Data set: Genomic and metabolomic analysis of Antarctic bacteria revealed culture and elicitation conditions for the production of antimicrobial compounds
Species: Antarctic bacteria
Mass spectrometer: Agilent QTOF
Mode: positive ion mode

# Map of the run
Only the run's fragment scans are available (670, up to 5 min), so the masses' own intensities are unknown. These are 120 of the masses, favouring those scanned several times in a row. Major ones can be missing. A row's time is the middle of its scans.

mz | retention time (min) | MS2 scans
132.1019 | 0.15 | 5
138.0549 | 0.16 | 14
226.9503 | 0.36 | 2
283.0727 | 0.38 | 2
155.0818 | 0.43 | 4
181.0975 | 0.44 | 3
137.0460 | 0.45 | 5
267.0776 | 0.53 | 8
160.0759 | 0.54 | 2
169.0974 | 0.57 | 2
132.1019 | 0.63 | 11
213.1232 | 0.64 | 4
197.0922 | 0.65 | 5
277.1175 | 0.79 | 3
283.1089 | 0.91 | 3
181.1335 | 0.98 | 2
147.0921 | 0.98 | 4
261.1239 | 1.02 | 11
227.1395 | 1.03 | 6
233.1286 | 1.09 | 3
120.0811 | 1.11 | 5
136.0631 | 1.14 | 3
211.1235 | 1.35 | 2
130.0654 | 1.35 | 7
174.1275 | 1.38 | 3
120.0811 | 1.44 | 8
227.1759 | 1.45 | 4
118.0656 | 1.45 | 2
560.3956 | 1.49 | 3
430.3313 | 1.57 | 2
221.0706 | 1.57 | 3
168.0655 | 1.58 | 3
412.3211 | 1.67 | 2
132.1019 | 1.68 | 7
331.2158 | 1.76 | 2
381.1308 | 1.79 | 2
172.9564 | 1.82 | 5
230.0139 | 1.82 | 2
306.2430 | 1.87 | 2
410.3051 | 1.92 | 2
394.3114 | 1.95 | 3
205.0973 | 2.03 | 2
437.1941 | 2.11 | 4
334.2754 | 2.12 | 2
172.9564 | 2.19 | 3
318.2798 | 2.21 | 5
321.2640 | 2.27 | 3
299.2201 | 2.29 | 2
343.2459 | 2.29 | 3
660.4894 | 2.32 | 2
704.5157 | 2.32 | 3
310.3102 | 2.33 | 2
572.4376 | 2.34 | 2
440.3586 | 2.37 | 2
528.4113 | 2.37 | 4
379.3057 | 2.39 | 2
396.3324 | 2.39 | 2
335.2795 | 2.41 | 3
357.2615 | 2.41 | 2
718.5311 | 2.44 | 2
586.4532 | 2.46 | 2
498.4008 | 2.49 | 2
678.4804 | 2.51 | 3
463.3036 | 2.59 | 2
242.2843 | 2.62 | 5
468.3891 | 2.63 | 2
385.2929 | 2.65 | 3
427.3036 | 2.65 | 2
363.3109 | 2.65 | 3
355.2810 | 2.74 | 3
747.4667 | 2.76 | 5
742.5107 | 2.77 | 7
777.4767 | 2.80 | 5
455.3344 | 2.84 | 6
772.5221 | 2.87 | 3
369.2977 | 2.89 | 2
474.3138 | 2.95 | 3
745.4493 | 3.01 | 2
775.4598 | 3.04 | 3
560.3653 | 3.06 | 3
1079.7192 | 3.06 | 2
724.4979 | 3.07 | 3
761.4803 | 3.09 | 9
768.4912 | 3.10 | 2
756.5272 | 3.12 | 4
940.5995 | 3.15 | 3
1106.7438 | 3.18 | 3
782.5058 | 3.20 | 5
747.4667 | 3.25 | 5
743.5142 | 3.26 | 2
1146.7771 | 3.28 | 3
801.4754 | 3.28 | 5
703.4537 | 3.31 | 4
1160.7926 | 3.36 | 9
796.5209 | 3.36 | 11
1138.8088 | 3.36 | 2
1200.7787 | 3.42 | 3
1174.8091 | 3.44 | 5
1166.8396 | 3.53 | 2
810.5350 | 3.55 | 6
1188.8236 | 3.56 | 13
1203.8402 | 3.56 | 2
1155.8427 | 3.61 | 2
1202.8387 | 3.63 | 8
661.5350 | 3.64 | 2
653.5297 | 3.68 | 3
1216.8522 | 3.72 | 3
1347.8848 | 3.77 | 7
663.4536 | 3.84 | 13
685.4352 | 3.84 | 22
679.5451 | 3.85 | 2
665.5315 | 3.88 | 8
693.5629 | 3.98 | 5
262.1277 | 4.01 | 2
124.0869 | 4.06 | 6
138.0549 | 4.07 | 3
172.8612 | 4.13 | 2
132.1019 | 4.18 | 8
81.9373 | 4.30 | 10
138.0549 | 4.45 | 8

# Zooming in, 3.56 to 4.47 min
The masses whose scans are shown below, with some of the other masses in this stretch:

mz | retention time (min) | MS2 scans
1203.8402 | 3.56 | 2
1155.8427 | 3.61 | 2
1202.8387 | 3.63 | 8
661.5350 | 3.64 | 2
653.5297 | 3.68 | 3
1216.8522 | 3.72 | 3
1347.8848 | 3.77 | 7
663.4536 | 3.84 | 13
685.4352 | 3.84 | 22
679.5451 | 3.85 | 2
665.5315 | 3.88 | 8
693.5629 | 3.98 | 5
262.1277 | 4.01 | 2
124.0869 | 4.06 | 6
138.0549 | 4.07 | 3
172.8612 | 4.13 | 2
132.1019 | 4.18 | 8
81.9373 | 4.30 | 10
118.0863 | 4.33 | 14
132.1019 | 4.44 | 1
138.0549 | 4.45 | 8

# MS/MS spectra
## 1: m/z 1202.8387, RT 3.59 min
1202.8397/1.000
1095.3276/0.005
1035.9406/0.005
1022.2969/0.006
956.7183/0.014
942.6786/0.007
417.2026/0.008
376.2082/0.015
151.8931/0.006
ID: Tentative composition C62H112N11O12+.

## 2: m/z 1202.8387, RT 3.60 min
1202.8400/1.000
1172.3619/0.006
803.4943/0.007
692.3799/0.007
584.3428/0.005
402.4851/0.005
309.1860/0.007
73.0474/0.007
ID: Tentative composition C62H112N11O12+.

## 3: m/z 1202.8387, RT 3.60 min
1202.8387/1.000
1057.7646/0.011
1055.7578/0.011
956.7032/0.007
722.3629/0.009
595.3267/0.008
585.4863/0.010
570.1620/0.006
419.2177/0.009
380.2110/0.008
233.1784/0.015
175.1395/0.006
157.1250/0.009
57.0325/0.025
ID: Tentative composition C62H112N11O12+.
Peak assignments:
- 1202.8387: C62H112N11O12+ precursor
- 57.0325: C3H5O+

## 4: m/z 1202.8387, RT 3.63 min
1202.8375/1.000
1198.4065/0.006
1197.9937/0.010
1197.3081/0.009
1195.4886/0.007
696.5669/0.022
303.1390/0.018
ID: Tentative composition C62H112N11O12+.

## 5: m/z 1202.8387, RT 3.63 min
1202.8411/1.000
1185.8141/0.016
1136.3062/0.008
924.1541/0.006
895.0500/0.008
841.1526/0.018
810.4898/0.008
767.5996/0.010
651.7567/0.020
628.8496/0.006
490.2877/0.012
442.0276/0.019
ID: Tentative composition C62H112N11O12+.

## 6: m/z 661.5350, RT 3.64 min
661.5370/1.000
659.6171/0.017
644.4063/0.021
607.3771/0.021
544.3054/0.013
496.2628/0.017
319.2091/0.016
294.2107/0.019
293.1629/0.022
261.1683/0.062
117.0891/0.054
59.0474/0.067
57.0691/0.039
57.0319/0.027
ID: Tentative composition C39H74NaO6+. This scan alone may not settle the call.
Peak assignments:
- 661.5370: C39H74NaO6+ precursor
- 319.2091: C16H31O6+
- 261.1683: C13H25O5+
- 117.0891: C6H13O2+
- 59.0474: C3H7O+
- 57.0691: C4H9+
- 57.0319: C3H5O+

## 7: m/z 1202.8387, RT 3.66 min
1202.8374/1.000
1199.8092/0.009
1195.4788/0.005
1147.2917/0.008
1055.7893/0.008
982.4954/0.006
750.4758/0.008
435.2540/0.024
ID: Tentative composition C62H112N11O12+.

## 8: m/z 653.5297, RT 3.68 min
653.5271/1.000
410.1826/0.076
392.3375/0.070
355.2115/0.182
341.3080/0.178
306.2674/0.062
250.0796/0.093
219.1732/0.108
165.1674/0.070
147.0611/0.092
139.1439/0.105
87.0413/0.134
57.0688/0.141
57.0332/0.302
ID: Small ions: 57.0688 C4H9+, 57.0332 C3H5O+.

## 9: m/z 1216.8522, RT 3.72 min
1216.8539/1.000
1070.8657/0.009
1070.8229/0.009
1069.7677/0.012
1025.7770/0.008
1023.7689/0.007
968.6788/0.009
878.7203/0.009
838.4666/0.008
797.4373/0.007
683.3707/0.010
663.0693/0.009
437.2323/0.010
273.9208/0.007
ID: Tentative composition C63H114N11O12+.
Peak assignments:
- 1216.8539: C63H114N11O12+ precursor
- 838.4666: C38H64N9O12+
- 797.4373: C36H61N8O12+
Structure candidates for C63H113N11O12 [M+H]+, most likely first:
- Alisporivir, CC=CCC(C)C(O)C1C(=O)NC(CC)C(=O)N(C)C(C)C(=O)N(CC)C(C(C)C)C(=O)NC(C(C)C)C(=O)N(C)C(CC(C)C)C(=O)NC(C)C(=O)NC(C)C(=O)N(C)C(CC(C)C)C(=O)N(C)C(CC(C)C)C(=O)N(C)C(C(C)C)C(=O)N1C: 0.36
- CC=CCC(C)C(O)C1C(=O)NC(CC)C(=O)N(C)CC(=O)N(C)C(CC(C)C)C(=O)NC(C(C)C)C(=O)N(C)C(CC(C)C)C(=O)NC(C)C(=O)N(C)C(C)C(=O)N(C)C(CC(C)C)C(=O)N(C)C(CC(C)C)C(=O)N(C)C(C(C)C)C(=O)N1C: 0.04
- something else: 0.60

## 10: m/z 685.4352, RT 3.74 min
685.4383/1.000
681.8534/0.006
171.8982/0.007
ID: Ion formula C42H63NaO4P+; adduct and structure open. Another ion of the same compound would help confirm this.

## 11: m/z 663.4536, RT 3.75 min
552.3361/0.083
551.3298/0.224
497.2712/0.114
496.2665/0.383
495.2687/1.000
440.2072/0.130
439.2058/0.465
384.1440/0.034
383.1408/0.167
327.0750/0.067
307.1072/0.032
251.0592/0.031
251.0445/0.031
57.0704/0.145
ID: Likely Tris(2,4-di-tert-butylphenyl)phosphate, CC(C)(C)c1ccc(OP(=O)(Oc2ccc(C(C)(C)C)cc2C(C)(C)C)Oc2ccc(C(C)(C)C)cc2C(C)(C)C)c(C(C)(C)C)c1 (C42H63O4P, [M+H]+). Class: Organic phosphoric acids and derivatives.
Peak assignments:
- 551.3298: C34H48O4P+
- 495.2687: C30H40O4P+
- 439.2058: C26H32O4P+
- 383.1408: C22H24O4P+
- 327.0750: C18H16O4P+
- 57.0704: C4H9+ (piece *C(C)(C)C)
Structure candidates for C42H63O4P [M+H]+, most likely first:
- Tris(2,4-di-tert-butylphenyl)phosphate, CC(C)(C)c1ccc(OP(=O)(Oc2ccc(C(C)(C)C)cc2C(C)(C)C)Oc2ccc(C(C)(C)C)cc2C(C)(C)C)c(C(C)(C)C)c1: 0.82
- something else: 0.18

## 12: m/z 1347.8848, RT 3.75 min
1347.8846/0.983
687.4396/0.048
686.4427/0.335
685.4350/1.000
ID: Comes out with scan 11, and the two masses fit one molecule, C42H63O4P, as [M+H]+ there and [2M+Na]+ here. The ion is then C84H126NaO8P2+.

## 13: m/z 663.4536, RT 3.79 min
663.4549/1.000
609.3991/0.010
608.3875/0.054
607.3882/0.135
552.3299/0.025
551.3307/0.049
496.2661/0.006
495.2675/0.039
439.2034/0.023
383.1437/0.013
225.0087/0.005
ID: Putatively Tris(2,4-di-tert-butylphenyl)phosphate (C42H63O4P, [M+H]+): CC(C)(C)c1ccc(OP(=O)(Oc2ccc(C(C)(C)C)cc2C(C)(C)C)Oc2ccc(C(C)(C)C)cc2C(C)(C)C)c(C(C)(C)C)c1. Class: Organic phosphoric acids and derivatives.
Peak assignments:
- 663.4549: C42H64O4P+ precursor
- 609.3991: C38H58O4P+ loss of C4H6
- 607.3882: C38H56O4P+ loss of C4H8
- 551.3307: C34H48O4P+
- 495.2675: C30H40O4P+
- 439.2034: C26H32O4P+

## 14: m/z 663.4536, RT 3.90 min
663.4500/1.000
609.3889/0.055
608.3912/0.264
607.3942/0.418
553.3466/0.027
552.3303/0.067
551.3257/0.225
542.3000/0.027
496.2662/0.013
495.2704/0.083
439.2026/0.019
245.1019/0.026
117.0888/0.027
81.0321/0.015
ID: C42H63O4P, [M+H]+: Tris(2,4-di-tert-butylphenyl)phosphate or an isomer (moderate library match). CC(C)(C)c1ccc(OP(=O)(Oc2ccc(C(C)(C)C)cc2C(C)(C)C)Oc2ccc(C(C)(C)C)cc2C(C)(C)C)c(C(C)(C)C)c1. (Organic acids and derivatives / Organic phosphoric acids and derivatives).
Peak assignments:
- 663.4500: C42H64O4P+ precursor
- 607.3942: C38H56O4P+ loss of C4H8
- 551.3257: C34H48O4P+
- 439.2026: C26H32O4P+

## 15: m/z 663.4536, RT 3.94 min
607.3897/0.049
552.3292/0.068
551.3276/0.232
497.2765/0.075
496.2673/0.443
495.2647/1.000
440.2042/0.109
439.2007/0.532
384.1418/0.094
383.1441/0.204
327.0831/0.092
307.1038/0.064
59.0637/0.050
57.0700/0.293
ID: [M+H]+ of C42H63O4P. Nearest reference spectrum Tris(2,4-di-tert-butylphenyl)phosphate, CC(C)(C)c1ccc(OP(=O)(Oc2ccc(C(C)(C)C)cc2C(C)(C)C)Oc2ccc(C(C)(C)C)cc2C(C)(C)C)c(C(C)(C)C)c1; the fit is partial, so an isomer is as likely. (Organic phosphoric acids and derivatives).
Peak assignments:
- 607.3897: C38H56O4P+ loss of C4H8
- 551.3276: C34H48O4P+
- 497.2765: C30H42O4P+
- 495.2647: C30H40O4P+
- 439.2007: C26H32O4P+

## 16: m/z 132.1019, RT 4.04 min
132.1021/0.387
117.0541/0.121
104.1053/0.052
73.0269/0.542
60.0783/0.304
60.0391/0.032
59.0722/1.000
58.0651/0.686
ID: Ion formula C6H14NO2+; adduct and structure open. Class: Organonitrogen compounds.
Peak assignments:
- 132.1021: C6H14NO2+ precursor
- 104.1053: C5H14NO+ loss of CO
- 73.0269: C3H5O2+ loss of C3H9N
- 58.0651: C3H8N+ loss of C3H6O2
Structure candidates for C6H13NO2 [M+H]+, most likely first:
- Beta-alanine betaine, C[N+](C)(C)CCC(=O)[O-]: 0.53
- something else: 0.47

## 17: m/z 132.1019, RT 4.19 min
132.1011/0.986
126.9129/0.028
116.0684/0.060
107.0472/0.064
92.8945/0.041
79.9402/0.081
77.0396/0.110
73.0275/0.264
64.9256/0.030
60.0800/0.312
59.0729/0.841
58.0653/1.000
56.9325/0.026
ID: Ion formula C6H14NO2+; adduct and structure open. Class: Organonitrogen compounds.
Peak assignments:
- 132.1011: C6H14NO2+ precursor
- 73.0275: C3H5O2+ loss of C3H9N
- 60.0800: C3H10N+ loss of C3H4O2
- 58.0653: C3H8N+ loss of C3H6O2
Structure candidates for C6H13NO2 [M+H]+, most likely first:
- Beta-alanine betaine, C[N+](C)(C)CCC(=O)[O-]: 0.52
- something else: 0.48

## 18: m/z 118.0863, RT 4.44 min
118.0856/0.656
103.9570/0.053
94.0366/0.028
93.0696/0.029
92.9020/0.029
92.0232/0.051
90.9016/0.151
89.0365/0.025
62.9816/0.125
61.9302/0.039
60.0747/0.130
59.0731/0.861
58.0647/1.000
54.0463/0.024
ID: Ion formula C5H12NO2+; adduct and structure open. Class: Carboxylic acids and derivatives.
Peak assignments:
- 118.0856: C5H12NO2+ precursor
- 58.0647: C3H8N+ loss of C2H4O2

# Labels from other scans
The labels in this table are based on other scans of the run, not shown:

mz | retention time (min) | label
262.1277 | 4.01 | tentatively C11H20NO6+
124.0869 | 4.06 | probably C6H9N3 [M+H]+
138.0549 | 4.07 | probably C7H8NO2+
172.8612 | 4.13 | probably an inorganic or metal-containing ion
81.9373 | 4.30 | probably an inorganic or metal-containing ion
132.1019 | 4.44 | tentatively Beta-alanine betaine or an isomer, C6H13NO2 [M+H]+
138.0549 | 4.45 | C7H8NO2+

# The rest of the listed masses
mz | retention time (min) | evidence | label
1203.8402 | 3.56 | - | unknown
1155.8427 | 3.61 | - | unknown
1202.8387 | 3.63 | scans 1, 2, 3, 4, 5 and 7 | tentatively C62H112N11O12+
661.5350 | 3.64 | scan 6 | tentatively C39H74NaO6+
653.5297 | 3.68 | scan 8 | unknown
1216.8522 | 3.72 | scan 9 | tentatively C63H114N11O12+
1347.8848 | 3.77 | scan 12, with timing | probably [2M+Na]+ of the molecule that gives 663.4536 (likely Tris(2,4-di-tert-butylphenyl)phosphate), usually a lab contaminant
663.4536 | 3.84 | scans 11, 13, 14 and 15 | likely Tris(2,4-di-tert-butylphenyl)phosphate, C42H63O4P [M+H]+, usually a lab contaminant
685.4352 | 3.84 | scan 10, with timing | probably [M+Na]+ of the molecule that gives 663.4536 (likely Tris(2,4-di-tert-butylphenyl)phosphate), usually a lab contaminant
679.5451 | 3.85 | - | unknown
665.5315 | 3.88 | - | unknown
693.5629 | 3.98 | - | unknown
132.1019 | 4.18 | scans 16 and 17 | C6H14NO2+
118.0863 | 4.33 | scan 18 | C5H12NO2+

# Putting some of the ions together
- At 3.84 min, 3 masses probably come from one molecule, likely Tris(2,4-di-tert-butylphenyl)phosphate (C42H63O4P), usually a lab contaminant: 663.4536 [M+H]+, 685.4352 [M+Na]+ and 1347.8848 [2M+Na]+.